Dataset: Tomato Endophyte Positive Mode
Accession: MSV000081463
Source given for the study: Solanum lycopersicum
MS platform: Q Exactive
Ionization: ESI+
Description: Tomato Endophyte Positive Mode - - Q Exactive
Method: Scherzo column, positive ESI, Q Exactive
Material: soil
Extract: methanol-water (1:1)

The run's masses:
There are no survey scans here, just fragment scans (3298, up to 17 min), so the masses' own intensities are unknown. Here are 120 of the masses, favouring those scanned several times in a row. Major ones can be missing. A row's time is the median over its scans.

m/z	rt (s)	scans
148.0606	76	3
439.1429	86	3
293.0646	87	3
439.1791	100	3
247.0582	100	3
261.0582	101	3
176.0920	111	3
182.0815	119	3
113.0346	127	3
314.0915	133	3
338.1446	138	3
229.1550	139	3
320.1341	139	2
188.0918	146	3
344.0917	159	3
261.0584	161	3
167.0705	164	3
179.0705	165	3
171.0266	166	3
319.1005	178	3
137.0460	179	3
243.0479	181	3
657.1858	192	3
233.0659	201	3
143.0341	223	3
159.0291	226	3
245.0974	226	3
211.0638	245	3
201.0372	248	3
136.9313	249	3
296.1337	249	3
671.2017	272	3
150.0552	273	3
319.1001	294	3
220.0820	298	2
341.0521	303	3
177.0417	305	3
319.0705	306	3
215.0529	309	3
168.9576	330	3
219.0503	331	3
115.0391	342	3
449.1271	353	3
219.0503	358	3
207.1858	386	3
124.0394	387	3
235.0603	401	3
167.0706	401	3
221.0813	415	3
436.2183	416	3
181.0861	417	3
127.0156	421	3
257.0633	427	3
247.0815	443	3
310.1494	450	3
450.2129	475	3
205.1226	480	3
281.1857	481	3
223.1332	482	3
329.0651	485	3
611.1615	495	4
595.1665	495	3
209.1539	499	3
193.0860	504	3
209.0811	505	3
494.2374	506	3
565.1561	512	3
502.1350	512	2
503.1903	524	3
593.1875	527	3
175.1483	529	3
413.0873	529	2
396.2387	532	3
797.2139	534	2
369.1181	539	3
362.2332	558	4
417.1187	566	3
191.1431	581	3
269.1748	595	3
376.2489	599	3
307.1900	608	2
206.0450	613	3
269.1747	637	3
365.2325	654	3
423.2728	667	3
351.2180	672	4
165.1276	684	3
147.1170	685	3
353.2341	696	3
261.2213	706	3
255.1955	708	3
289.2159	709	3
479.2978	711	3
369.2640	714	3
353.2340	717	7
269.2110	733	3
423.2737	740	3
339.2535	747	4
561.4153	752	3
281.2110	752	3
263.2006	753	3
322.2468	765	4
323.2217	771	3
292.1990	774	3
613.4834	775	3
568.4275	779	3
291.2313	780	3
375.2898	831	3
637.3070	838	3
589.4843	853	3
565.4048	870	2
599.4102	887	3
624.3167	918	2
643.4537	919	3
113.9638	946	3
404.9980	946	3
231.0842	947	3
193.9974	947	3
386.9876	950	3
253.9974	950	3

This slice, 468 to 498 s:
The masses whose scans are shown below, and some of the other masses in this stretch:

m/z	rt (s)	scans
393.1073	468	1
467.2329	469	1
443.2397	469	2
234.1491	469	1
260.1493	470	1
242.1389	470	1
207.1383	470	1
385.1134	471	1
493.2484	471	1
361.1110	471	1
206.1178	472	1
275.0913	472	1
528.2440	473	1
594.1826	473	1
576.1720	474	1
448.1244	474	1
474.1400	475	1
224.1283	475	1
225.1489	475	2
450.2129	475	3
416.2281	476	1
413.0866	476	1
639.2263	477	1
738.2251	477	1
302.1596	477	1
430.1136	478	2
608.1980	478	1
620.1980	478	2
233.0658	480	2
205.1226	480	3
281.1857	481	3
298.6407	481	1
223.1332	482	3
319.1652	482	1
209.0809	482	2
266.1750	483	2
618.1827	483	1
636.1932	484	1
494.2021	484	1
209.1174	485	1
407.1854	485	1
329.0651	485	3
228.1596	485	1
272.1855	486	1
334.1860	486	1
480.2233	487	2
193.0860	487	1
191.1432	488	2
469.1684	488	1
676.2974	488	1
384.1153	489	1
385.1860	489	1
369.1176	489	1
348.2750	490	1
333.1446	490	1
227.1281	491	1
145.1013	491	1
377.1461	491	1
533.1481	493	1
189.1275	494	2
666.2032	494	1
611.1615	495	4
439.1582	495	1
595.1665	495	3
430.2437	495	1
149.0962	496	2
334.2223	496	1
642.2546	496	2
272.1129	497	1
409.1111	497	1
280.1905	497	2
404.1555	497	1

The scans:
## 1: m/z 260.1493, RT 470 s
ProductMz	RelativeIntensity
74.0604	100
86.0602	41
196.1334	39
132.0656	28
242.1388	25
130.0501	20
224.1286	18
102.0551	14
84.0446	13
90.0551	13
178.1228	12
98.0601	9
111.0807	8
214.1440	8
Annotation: Likely formula C12H21NO5 ([M+H]+, ion C12H22NO5+). Estimated probability 0.96.
Assigned peaks: 74.0604 C3H8NO+ (C9H14O4 lost); 84.0446 C4H6NO+ (C8H16O4 lost); 86.0602 C4H8NO+ (C8H14O4 lost); 90.0551 C3H8NO2+ (C9H14O3 lost); 98.0601 C5H8NO+ (C7H14O4 lost); 102.0551 C4H8NO2+ (C8H14O3 lost); 111.0807 C7H11O+ (C5H11NO4 lost); 130.0501 C5H8NO3+ (C7H14O2 lost); 132.0656 C5H10NO3+ (C7H12O2 lost); 178.1228 C11H16NO+; 196.1334 C11H18NO2+ (CH2O2 + H2O lost); 214.1440 C11H20NO3+ (CH2O2 lost); 224.1286 C12H18NO3+ (2 H2O lost); 242.1388 C12H20NO4+ (H2O lost)

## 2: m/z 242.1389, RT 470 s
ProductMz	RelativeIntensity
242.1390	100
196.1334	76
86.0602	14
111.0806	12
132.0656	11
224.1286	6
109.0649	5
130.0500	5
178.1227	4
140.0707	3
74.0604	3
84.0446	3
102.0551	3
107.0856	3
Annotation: Elutes with scan 1, and the two masses fit one molecule, C12H21NO5, as [M+H]+ there and [M+H-H2O]+ here. The ion is then C12H20NO4+.
Assigned peaks: 74.0604 C3H8NO+ (C9H12O3 lost); 84.0446 C4H6NO+ (C8H14O3 lost); 86.0602 C4H8NO+ (C8H12O3 lost); 109.0649 C7H9O+ (C5H11NO3 lost); 111.0806 C7H11O+ (C5H9NO3 lost); 130.0500 C5H8NO3+ (C7H12O lost); 132.0656 C5H10NO3+ (C7H10O lost); 140.0707 C7H10NO2+ (C5H10O2 lost); 178.1227 C11H16NO+ (CH2O2 + H2O lost); 196.1334 C11H18NO2+ (CH2O2 lost); 224.1286 C12H18NO3+ (H2O lost); 242.1390 C12H20NO4+ (precursor)

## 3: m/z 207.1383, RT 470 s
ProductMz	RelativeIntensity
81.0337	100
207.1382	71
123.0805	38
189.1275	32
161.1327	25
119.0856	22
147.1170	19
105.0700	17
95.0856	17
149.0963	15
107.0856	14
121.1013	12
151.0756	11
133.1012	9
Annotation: Ion formula C13H19O2+; adduct and structure open. Estimated probability 1.00.
Assigned peaks: 81.0337 C5H5O+ (C8H14O lost); 95.0856 C7H11+ (C6H8O2 lost); 105.0700 C8H9+ (C5H10O2 lost); 107.0856 C8H11+ (C5H8O2 lost); 119.0856 C9H11+ (C4H8O2 lost); 121.1013 C9H13+ (C4H6O2 lost); 123.0805 C8H11O+ (C5H8O lost); 133.1012 C10H13+ (C3H6O2 lost); 147.1170 C11H15+ (C2H4O2 lost); 149.0963 C10H13O+ (C3H6O lost); 151.0756 C9H11O2+ (C4H8 lost); 161.1327 C12H17+ (CH2O2 lost); 189.1275 C13H17O+ (H2O lost); 207.1382 C13H19O2+ (precursor)

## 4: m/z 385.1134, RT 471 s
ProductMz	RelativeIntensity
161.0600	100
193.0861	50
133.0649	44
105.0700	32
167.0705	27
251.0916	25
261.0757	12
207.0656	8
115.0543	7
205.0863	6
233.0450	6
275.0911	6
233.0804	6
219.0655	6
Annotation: Ion formula C17H21O10+; adduct and structure open. Estimated probability 0.99.
Assigned peaks: 105.0700 C8H9+; 115.0543 C9H7+; 133.0649 C9H9O+; 161.0600 C10H9O2+; 167.0705 C9H11O3+; 193.0861 C11H13O3+ (C6H8O7 lost); 205.0863 C12H13O3+ (C5H8O7 lost); 207.0656 C11H11O4+ (C6H10O6 lost); 219.0655 C12H11O4+ (C5H10O6 lost); 233.0450 C12H9O5+ (C5H12O5 lost); 233.0804 C13H13O4+ (C4H8O6 lost); 251.0916 C13H15O5+ (C4H6O5 lost); 261.0757 C14H13O5+ (C3H8O5 lost); 275.0911 C15H15O5+ (C2H6O5 lost)

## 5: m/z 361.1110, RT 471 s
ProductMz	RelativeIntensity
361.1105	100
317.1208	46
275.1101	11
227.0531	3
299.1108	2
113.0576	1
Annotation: Likely formula C13H22O10 ([M+Na]+, ion C13H22NaO10+). Estimated probability 0.95.
Assigned peaks: 227.0531 C8H12NaO6+ (C5H10O4 lost); 275.1101 C10H20NaO7+ (C3H2O3 lost); 317.1208 C12H22NaO8+ (CO2 lost); 361.1105 C13H22NaO10+ (precursor)

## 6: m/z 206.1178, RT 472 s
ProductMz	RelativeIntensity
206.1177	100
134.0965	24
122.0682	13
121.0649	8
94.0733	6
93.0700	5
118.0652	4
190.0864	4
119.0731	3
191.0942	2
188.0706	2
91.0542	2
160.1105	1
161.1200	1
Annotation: Ion formula C12H16NO2+; adduct and structure open. Estimated probability 0.97.
Assigned peaks: 91.0542 C7H7+ (C5H9NO2 lost); 93.0700 C7H9+ (C5H7NO2 lost); 118.0652 C8H8N+ (C4H8O2 lost); 119.0731 C8H9N+•; 121.0649 C8H9O+ (C4H7NO lost); 134.0965 C9H12N+ (C3H4O2 lost); 190.0864 C11H12NO2+ (CH4 lost); 206.1177 C12H16NO2+ (precursor)

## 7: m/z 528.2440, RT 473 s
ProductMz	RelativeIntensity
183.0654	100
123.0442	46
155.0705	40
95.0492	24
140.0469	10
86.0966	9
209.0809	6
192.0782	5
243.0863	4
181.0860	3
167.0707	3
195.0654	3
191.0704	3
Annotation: Likely formula C25H34O11 ([M+NH4]+, ion C25H38NO11+). Estimated probability 1.00.
Assigned peaks: 95.0492 C6H7O+; 123.0442 C7H7O2+; 140.0469 C7H8O3+•; 155.0705 C8H11O3+; 183.0654 C9H11O4+; 209.0809 C11H13O4+; 243.0863 C11H15O6+

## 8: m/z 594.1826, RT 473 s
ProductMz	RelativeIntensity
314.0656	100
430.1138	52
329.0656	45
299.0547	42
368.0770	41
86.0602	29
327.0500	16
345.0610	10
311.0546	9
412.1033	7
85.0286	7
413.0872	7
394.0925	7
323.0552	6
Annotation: Ion formula C27H32NO14+; adduct and structure open. Estimated probability 0.96.
Assigned peaks: 85.0286 C4H5O2+; 86.0602 C4H8NO+; 299.0547 C16H11O6+; 311.0546 C17H11O6+; 314.0656 C16H12NO6+; 323.0552 C18H11O6+; 327.0500 C17H11O7+; 329.0656 C17H13O7+; 345.0610 C17H13O8+; 368.0770 C19H14NO7+; 412.1033 C21H18NO8+ (C6H14O6 lost); 413.0872 C21H17O9+ (C6H15NO5 lost); 430.1138 C21H20NO9+ (C6H12O5 lost)

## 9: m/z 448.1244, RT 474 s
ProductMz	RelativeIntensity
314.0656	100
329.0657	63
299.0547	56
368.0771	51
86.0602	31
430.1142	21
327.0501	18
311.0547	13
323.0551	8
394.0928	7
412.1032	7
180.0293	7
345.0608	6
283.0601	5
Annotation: Ion formula C21H22NO10+; adduct and structure open. Estimated probability 1.00.
Assigned peaks: 86.0602 C4H8NO+; 180.0293 C8H6NO4+; 283.0601 C16H11O5+ (C5H11NO5 lost); 299.0547 C16H11O6+ (C5H11NO4 lost); 311.0547 C17H11O6+ (C4H11NO4 lost); 314.0656 C16H12NO6+ (C5H10O4 lost); 323.0551 C18H11O6+; 327.0501 C17H11O7+ (C4H11NO3 lost); 329.0657 C17H13O7+ (C4H9NO3 lost); 345.0608 C17H13O8+ (C4H9NO2 lost); 368.0771 C19H14NO7+; 394.0928 C21H16NO7+ (3 H2O lost); 412.1032 C21H18NO8+ (2 H2O lost); 430.1142 C21H20NO9+ (H2O lost)

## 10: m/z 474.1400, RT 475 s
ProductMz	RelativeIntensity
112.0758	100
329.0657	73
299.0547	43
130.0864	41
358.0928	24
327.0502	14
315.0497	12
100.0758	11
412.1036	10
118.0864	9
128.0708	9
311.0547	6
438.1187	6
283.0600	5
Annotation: Ion formula C23H24NO10+; adduct and structure open. Estimated probability 0.96.
Assigned peaks: 100.0758 C5H10NO+; 112.0758 C6H10NO+; 118.0864 C5H12NO2+; 128.0708 C6H10NO2+; 130.0864 C6H12NO2+; 283.0600 C16H11O5+ (C7H13NO5 lost); 299.0547 C16H11O6+ (C7H13NO4 lost); 311.0547 C17H11O6+ (C6H13NO4 lost); 315.0497 C16H11O7+ (C7H13NO3 lost); 327.0502 C17H11O7+ (C6H13NO3 lost); 329.0657 C17H13O7+ (C6H11NO3 lost); 358.0928 C18H16NO7+ (C5H8O3 lost); 412.1036 C21H18NO8+ (C2H6O2 lost); 438.1187 C23H20NO8+ (2 H2O lost)

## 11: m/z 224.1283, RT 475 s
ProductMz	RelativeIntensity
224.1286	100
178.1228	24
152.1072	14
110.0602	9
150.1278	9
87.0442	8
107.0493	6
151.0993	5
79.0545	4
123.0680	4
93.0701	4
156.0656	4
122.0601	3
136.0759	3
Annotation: Appears at about the same time as scan 1, and together they fit one molecule, C12H21NO5, as [M+H]+ there and [M+H-2H2O]+ here. The ion is then C12H18NO3+.
Assigned peaks: 79.0545 C6H7+ (C6H11NO3 lost); 87.0442 C4H7O2+ (C8H11NO lost); 93.0701 C7H9+ (C5H9NO3 lost); 107.0493 C7H7O+ (C5H11NO2 lost); 110.0602 C6H8NO+ (C6H10O2 lost); 122.0601 C7H8NO+ (C5H10O2 lost); 123.0680 C7H9NO+•; 136.0759 C8H10NO+ (C4H8O2 lost); 150.1278 C10H16N+ (C2H2O3 lost); 151.0993 C9H13NO+•; 152.1072 C9H14NO+ (C3H4O2 lost); 156.0656 C7H10NO3+ (C5H8 lost); 178.1228 C11H16NO+ (CH2O2 lost); 224.1286 C12H18NO3+ (precursor)

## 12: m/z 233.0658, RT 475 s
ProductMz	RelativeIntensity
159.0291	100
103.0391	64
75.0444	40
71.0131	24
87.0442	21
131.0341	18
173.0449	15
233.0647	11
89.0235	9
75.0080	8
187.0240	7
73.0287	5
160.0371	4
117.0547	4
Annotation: Ion formula C9H13O7+; adduct and structure open. Estimated probability 0.95.
Assigned peaks: 71.0131 C3H3O2+ (C6H10O5 lost); 73.0287 C3H5O2+ (C6H8O5 lost); 75.0080 C2H3O3+ (C7H10O4 lost); 75.0444 C3H7O2+ (C6H6O5 lost); 87.0442 C4H7O2+ (C5H6O5 lost); 89.0235 C3H5O3+ (C6H8O4 lost); 103.0391 C4H7O3+ (C5H6O4 lost); 131.0341 C5H7O4+ (C4H6O3 lost); 159.0291 C6H7O5+ (C3H6O2 lost); 173.0449 C7H9O5+ (C2H4O2 lost); 187.0240 C7H7O6+ (C2H6O lost); 233.0647 C9H13O7+ (precursor)

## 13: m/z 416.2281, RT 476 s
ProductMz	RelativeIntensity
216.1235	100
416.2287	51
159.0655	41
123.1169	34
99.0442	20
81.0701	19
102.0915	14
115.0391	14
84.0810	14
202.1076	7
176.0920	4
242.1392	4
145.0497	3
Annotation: Likely formula C20H33NO8 ([M+H]+, ion C20H34NO8+). Estimated probability 0.93.
Assigned peaks: 81.0701 C6H9+; 84.0810 C5H10N+; 99.0442 C5H7O2+; 102.0915 C5H12NO+; 115.0391 C5H7O3+; 123.1169 C9H15+; 159.0655 C7H11O4+; 176.0920 C7H14NO4+; 202.1076 C9H16NO4+; 216.1235 C10H18NO4+; 416.2287 C20H34NO8+ (precursor)

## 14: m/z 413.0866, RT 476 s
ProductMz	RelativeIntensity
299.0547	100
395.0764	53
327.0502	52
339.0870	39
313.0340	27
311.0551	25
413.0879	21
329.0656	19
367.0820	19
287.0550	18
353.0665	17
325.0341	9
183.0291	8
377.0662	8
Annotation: Likely formula C21H16O9 ([M+H]+, ion C21H17O9+). Estimated probability 0.91. Likely class: Flavonoids.
Assigned peaks: 183.0291 C8H7O5+; 287.0550 C15H11O6+ (C6H6O3 lost); 299.0547 C16H11O6+ (C5H6O3 lost); 311.0551 C17H11O6+ (C4H6O3 lost); 313.0340 C16H9O7+ (C5H8O2 lost); 325.0341 C17H9O7+ (C4H8O2 lost); 327.0502 C17H11O7+ (C4H6O2 lost); 329.0656 C17H13O7+ (C4H4O2 lost); 339.0870 C19H15O6+ (C2H2O3 lost); 353.0665 C19H13O7+ (C2H4O2 lost); 367.0820 C20H15O7+ (CH2O2 lost); 377.0662 C21H13O7+ (2 H2O lost); 395.0764 C21H15O8+ (H2O lost); 413.0879 C21H17O9+ (precursor)

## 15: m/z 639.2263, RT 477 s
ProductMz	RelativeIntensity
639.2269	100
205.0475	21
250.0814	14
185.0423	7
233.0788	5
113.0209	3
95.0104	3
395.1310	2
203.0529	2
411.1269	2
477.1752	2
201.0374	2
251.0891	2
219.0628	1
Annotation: Likely formula C28H40O15 ([M+Na]+, ion C28H40NaO15+). Estimated probability 0.94.
Assigned peaks: 95.0104 C3H4NaO2+; 113.0209 C3H6NaO3+; 185.0423 C6H10NaO5+; 201.0374 C6H10NaO6+; 203.0529 C6H12NaO6+; 205.0475 C9H10NaO4+; 219.0628 C10H12NaO4+; 233.0788 C11H14NaO4+; 250.0814 C11H15NaO5+•; 251.0891 C11H16NaO5+; 395.1310 C17H24NaO9+; 411.1269 C17H24NaO10+; 639.2269 C28H40NaO15+ (precursor)

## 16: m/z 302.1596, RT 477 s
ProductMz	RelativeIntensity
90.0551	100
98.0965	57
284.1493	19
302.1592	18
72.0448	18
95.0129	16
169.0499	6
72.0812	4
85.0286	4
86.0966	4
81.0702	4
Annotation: Likely formula C14H23NO6 ([M+H]+, ion C14H24NO6+). Estimated probability 0.77.
Assigned peaks: 72.0448 C3H6NO+; 72.0812 C4H10N+; 90.0551 C3H8NO2+; 95.0129 C5H3O2+; 98.0965 C6H12N+; 169.0499 C8H9O4+ (C6H15NO2 lost); 284.1493 C14H22NO5+ (H2O lost); 302.1592 C14H24NO6+ (precursor)

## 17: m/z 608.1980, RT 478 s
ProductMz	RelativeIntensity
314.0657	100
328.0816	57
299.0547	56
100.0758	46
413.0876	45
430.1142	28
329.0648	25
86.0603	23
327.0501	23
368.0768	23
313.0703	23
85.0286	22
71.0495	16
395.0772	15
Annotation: Likely formula C28H33NO14 ([M+H]+, ion C28H34NO14+). Estimated probability 0.93.
Assigned peaks: 71.0495 C4H7O+; 85.0286 C4H5O2+; 86.0603 C4H8NO+; 100.0758 C5H10NO+; 299.0547 C16H11O6+; 313.0703 C17H13O6+; 314.0657 C16H12NO6+; 327.0501 C17H11O7+; 328.0816 C17H14NO6+; 329.0648 C17H13O7+; 368.0768 C19H14NO7+; 413.0876 C21H17O9+ (C7H17NO5 lost); 430.1142 C21H20NO9+ (C7H14O5 lost)

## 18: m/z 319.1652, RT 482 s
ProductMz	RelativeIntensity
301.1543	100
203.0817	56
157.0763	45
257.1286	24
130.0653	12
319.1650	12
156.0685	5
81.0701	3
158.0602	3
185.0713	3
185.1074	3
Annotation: Likely formula C17H22N2O4 ([M+H]+, ion C17H23N2O4+). Estimated probability 0.77.
Assigned peaks: 130.0653 C9H8N+ (C8H15NO4 lost); 157.0763 C10H9N2+ (C7H14O4 lost); 203.0817 C11H11N2O2+ (C6H12O2 lost); 257.1286 C15H17N2O2+ (C2H6O2 lost); 301.1543 C17H21N2O3+ (H2O lost); 319.1650 C17H23N2O4+ (precursor)

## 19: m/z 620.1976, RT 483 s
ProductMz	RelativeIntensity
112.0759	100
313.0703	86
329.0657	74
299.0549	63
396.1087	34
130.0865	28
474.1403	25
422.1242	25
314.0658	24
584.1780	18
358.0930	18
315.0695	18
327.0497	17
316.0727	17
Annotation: Likely formula C29H33NO14 ([M+H]+, ion C29H34NO14+). Estimated probability 0.88.
Assigned peaks: 112.0759 C6H10NO+; 130.0865 C6H12NO2+; 299.0549 C16H11O6+; 313.0703 C17H13O6+; 314.0658 C16H12NO6+; 316.0727 C20H12O4+•; 327.0497 C17H11O7+; 329.0657 C17H13O7+; 358.0930 C18H16NO7+; 396.1087 C21H18NO7+; 422.1242 C23H20NO7+ (C6H14O7 lost); 474.1403 C23H24NO10+ (C6H10O4 lost); 584.1780 C29H30NO12+ (2 H2O lost)

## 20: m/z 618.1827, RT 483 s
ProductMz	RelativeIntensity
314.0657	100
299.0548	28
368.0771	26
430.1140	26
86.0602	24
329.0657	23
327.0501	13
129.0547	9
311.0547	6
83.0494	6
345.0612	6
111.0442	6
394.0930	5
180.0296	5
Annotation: Ion formula C29H32NO14+; adduct and structure open. This ion alone may not settle the call. Estimated probability 0.96.
Assigned peaks: 83.0494 C5H7O+; 86.0602 C4H8NO+; 111.0442 C6H7O2+; 129.0547 C6H9O3+; 180.0296 C8H6NO4+; 299.0548 C16H11O6+; 311.0547 C17H11O6+; 314.0657 C16H12NO6+; 327.0501 C17H11O7+; 329.0657 C17H13O7+; 345.0612 C17H13O8+; 368.0771 C19H14NO7+; 394.0930 C21H16NO7+; 430.1140 C21H20NO9+ (C8H12O5 lost)

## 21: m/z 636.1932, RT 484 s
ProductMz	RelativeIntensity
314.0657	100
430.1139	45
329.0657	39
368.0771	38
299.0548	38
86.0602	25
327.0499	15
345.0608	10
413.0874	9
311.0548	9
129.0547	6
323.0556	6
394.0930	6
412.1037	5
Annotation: Likely formula C29H33NO15 ([M+H]+, ion C29H34NO15+). Estimated probability 0.98.
Assigned peaks: 86.0602 C4H8NO+; 129.0547 C6H9O3+; 299.0548 C16H11O6+; 311.0548 C17H11O6+; 314.0657 C16H12NO6+; 323.0556 C18H11O6+; 327.0499 C17H11O7+; 329.0657 C17H13O7+; 345.0608 C17H13O8+; 368.0771 C19H14NO7+; 394.0930 C21H16NO7+; 412.1037 C21H18NO8+; 413.0874 C21H17O9+; 430.1139 C21H20NO9+

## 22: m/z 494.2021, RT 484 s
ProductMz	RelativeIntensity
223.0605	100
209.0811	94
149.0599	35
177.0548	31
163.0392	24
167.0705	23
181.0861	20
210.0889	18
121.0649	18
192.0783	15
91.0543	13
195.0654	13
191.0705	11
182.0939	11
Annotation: Likely formula C24H28O10 ([M+NH4]+, ion C24H32NO10+). Estimated probability 0.96.
Possible structures for C24H28O10 [M+NH4]+ (probability): COc1cc(C(=O)C(COC(C)=O)Oc2c(OC)cc(C)cc2OC)cc(OC)c1OC(C)=O (8%); COc1cc(C(OC(C)=O)C(C)Oc2c(OC)cc(C=CC(=O)O)cc2OC)cc(OC)c1O (in silico) (4%); other (88%)
Assigned peaks: 91.0543 C7H7+; 121.0649 C8H9O+; 149.0599 C9H9O2+; 163.0392 C9H7O3+; 167.0705 C9H11O3+; 177.0548 C10H9O3+; 181.0861 C10H13O3+; 182.0939 C10H14O3+•; 191.0705 C11H11O3+; 192.0783 C11H12O3+•; 195.0654 C10H11O4+; 209.0811 C11H13O4+; 210.0889 C11H14O4+•; 223.0605 C11H11O5+

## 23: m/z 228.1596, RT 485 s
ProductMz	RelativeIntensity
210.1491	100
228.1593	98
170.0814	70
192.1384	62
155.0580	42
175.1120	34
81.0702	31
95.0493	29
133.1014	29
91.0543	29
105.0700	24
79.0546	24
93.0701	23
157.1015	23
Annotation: Likely formula C12H21NO3 ([M+H]+, ion C12H22NO3+). Estimated probability 0.72.
Assigned peaks: 79.0546 C6H7+ (C6H15NO3 lost); 81.0702 C6H9+ (C6H13NO3 lost); 91.0543 C7H7+; 93.0701 C7H9+ (C5H13NO3 lost); 95.0493 C6H7O+ (C6H15NO2 lost); 105.0700 C8H9+; 133.1014 C10H13+; 157.1015 C12H13+; 170.0814 C8H12NO3+ (C4H10 lost); 175.1120 C12H15O+ (2 H2O + NH3 lost); 192.1384 C12H18NO+ (2 H2O lost); 210.1491 C12H20NO2+ (H2O lost); 228.1593 C12H22NO3+ (precursor)

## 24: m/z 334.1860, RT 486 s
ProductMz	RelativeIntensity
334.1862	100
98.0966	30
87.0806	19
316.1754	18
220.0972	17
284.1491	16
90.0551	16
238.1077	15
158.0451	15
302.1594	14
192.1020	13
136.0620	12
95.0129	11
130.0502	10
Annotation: Tentative composition C15H28NO7+. Estimated probability 0.61.
Assigned peaks: 87.0806 C5H11O+; 90.0551 C3H8NO2+; 95.0129 C5H3O2+; 98.0966 C6H12N+; 130.0502 C5H8NO3+; 158.0451 C6H8NO4+ (C9H20O3 lost); 220.0972 C12H14NO3+; 238.1077 C12H16NO4+; 284.1491 C14H22NO5+; 302.1594 C14H24NO6+ (CH4O lost); 316.1754 C15H26NO6+ (H2O lost); 334.1862 C15H28NO7+ (precursor)

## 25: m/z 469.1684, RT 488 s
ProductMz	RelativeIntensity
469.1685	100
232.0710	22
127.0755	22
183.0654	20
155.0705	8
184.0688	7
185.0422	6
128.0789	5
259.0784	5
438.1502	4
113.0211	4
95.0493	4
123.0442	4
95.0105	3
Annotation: Likely formula C20H30O11 ([M+Na]+, ion C20H30NaO11+). Estimated probability 1.00.
Possible structures for C20H30O11 [M+Na]+ (probability): COc1cc(C=CCO)cc(OC)c1OC(CO)COC1OC(CO)C(O)C(O)C1O (49%); other (51%)
Assigned peaks: 95.0105 C3H4NaO2+; 95.0493 C6H7O+; 113.0211 C3H6NaO3+; 123.0442 C7H7O2+; 127.0755 C7H11O2+; 155.0705 C8H11O3+; 183.0654 C9H11O4+; 185.0422 C6H10NaO5+; 232.0710 C11H13NaO4+•; 259.0784 C9H16NaO7+; 438.1502 C19H27NaO10+•; 469.1685 C20H30NaO11+ (precursor)

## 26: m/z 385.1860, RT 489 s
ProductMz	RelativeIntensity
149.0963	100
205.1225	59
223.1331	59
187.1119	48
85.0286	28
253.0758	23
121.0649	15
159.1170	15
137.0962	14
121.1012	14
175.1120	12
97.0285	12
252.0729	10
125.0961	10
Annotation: Likely formula C19H28O8 ([M+H]+, ion C19H29O8+). Estimated probability 0.86.
Assigned peaks: 85.0286 C4H5O2+; 97.0285 C5H5O2+; 121.0649 C8H9O+; 121.1012 C9H13+; 125.0961 C8H13O+; 137.0962 C9H13O+; 149.0963 C10H13O+; 159.1170 C12H15+; 175.1120 C12H15O+; 187.1119 C13H15O+ (C6H14O7 lost); 205.1225 C13H17O2+ (C6H12O6 lost); 223.1331 C13H19O3+ (C6H10O5 lost)

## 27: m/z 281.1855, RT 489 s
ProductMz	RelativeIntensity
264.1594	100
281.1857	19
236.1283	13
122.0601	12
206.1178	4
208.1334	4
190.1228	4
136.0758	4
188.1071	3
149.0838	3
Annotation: Ion formula C15H25N2O3+; adduct and structure open. Estimated probability 0.96.
Assigned peaks: 122.0601 C7H8NO+ (C8H17NO2 lost); 236.1283 C13H18NO3+ (C2H7N lost); 264.1594 C15H22NO3+ (NH3 lost); 281.1857 C15H25N2O3+ (precursor)

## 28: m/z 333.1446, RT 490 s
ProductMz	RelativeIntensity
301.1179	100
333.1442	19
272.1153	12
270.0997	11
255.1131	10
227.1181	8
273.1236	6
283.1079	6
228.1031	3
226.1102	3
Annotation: Likely formula C17H20N2O5 ([M+H]+, ion C17H21N2O5+). Estimated probability 0.87.
Assigned peaks: 227.1181 C14H15N2O+ (C3H6O4 lost); 255.1131 C15H15N2O2+ (C2H6O3 lost); 270.0997 C15H14N2O3+•; 272.1153 C15H16N2O3+•; 273.1236 C15H17N2O3+ (C2H4O2 lost); 283.1079 C16H15N2O3+; 301.1179 C16H17N2O4+ (CH4O lost); 333.1442 C17H21N2O5+ (precursor)

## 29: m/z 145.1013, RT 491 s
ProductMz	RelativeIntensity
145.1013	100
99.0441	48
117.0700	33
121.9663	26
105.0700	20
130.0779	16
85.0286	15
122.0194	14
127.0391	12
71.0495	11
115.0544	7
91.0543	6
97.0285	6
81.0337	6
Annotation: Tentative composition C11H13+.

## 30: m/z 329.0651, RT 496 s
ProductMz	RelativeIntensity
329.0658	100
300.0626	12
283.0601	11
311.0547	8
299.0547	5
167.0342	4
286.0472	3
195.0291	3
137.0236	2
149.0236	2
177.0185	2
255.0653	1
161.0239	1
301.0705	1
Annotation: Ion formula C17H13O7+; adduct and structure open. Estimated probability 0.98.
Assigned peaks: 137.0236 C7H5O3+ (C10H8O4 lost); 149.0236 C8H5O3+ (C9H8O4 lost); 161.0239 C9H5O3+ (C8H8O4 lost); 167.0342 C8H7O4+ (C9H6O3 lost); 177.0185 C9H5O4+ (C8H8O3 lost); 195.0291 C9H7O5+ (C8H6O2 lost); 255.0653 C15H11O4+ (C2H2O3 lost); 283.0601 C16H11O5+ (CH2O2 lost); 286.0472 C15H10O6+•; 299.0547 C16H11O6+ (CH2O lost); 300.0626 C16H12O6+•; 301.0705 C16H13O6+ (CO lost); 311.0547 C17H11O6+ (H2O lost); 329.0658 C17H13O7+ (precursor)

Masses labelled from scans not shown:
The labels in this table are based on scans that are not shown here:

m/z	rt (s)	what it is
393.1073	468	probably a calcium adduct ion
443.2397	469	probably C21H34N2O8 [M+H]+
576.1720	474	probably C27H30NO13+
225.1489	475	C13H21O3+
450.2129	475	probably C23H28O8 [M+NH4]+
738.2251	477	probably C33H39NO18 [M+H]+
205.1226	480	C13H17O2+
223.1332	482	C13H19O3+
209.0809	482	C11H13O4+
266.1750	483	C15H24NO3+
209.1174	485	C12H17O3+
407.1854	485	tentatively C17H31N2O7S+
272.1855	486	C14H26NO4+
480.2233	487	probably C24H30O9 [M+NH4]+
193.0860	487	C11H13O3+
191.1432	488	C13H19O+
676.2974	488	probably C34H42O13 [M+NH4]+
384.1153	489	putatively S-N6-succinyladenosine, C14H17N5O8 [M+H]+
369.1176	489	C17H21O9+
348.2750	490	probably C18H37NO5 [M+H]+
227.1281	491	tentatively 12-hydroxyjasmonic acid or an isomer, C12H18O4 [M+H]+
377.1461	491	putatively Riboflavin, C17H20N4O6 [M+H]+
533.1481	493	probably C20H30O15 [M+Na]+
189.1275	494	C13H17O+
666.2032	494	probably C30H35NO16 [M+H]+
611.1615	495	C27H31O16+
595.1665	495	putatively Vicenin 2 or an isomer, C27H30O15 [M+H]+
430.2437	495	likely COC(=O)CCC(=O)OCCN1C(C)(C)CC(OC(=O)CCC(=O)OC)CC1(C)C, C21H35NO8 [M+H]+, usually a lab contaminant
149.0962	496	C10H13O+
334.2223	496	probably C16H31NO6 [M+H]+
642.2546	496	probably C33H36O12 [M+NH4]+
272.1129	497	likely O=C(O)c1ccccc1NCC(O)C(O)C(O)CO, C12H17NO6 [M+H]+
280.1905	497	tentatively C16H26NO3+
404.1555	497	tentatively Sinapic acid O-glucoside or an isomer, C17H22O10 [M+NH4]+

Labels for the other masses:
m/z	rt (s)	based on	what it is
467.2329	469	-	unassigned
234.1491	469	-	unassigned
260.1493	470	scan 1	probably C12H21NO5 [M+H]+
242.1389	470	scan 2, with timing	probably [M+H-H2O]+ of the molecule that gives 260.1493 (C12H21NO5)
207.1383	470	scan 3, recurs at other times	C13H19O2+ (perhaps background, or a peak's tail)
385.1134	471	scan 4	C17H21O10+
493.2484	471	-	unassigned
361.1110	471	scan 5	probably C13H22O10 [M+Na]+
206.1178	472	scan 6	C12H16NO2+
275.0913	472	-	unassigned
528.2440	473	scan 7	probably C25H34O11 [M+NH4]+
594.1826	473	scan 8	C27H32NO14+
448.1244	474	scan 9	C21H22NO10+
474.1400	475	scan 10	C23H24NO10+
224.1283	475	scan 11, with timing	probably [M+H-2H2O]+ of the molecule that gives 260.1493 (C12H21NO5)
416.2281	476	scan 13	probably C20H33NO8 [M+H]+
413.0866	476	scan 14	probably C21H16O9 [M+H]+
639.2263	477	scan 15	probably C28H40O15 [M+Na]+
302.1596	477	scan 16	probably C14H23NO6 [M+H]+
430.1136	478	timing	probably [M+NH4]+ of the molecule that gives 413.0866 (C21H16O9)
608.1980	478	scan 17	probably C28H33NO14 [M+H]+
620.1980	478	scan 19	probably C29H33NO14 [M+H]+
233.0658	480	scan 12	C9H13O7+
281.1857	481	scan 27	C15H25N2O3+
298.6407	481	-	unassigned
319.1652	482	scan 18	probably C17H22N2O4 [M+H]+
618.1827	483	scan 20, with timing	probably [M+H-H2O]+ of the molecule that gives 636.1932 (C29H33NO15)
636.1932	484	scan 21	probably C29H33NO15 [M+H]+
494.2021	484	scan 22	probably C24H28O10 [M+NH4]+
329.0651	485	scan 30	C17H13O7+
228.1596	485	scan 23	probably C12H21NO3 [M+H]+
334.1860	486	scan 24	tentatively C15H28NO7+
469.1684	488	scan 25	probably C20H30O11 [M+Na]+
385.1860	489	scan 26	probably C19H28O8 [M+H]+
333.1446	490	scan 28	probably C17H20N2O5 [M+H]+
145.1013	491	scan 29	tentatively C11H13+
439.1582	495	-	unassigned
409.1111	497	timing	probably [M+Na]+ of the molecule that gives 404.1555 (tentatively Sinapic acid O-glucoside or an isomer)

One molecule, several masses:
- At 470 s, 3 masses probably come from one molecule, C12H21NO5: 260.1493 [M+H]+, 242.1389 [M+H-H2O]+ and 224.1283 [M+H-2H2O]+.
- At 476 s, 2 masses probably come from one molecule, C21H16O9: 413.0866 [M+H]+ and 430.1136 [M+NH4]+.
- At 484 s, 2 masses probably come from one molecule, C29H33NO15: 636.1932 [M+H]+ and 618.1827 [M+H-H2O]+.
- At 497 s, 2 masses probably come from one molecule, tentatively Sinapic acid O-glucoside or an isomer (C17H22O10): 404.1555 [M+NH4]+ and 409.1111 [M+Na]+.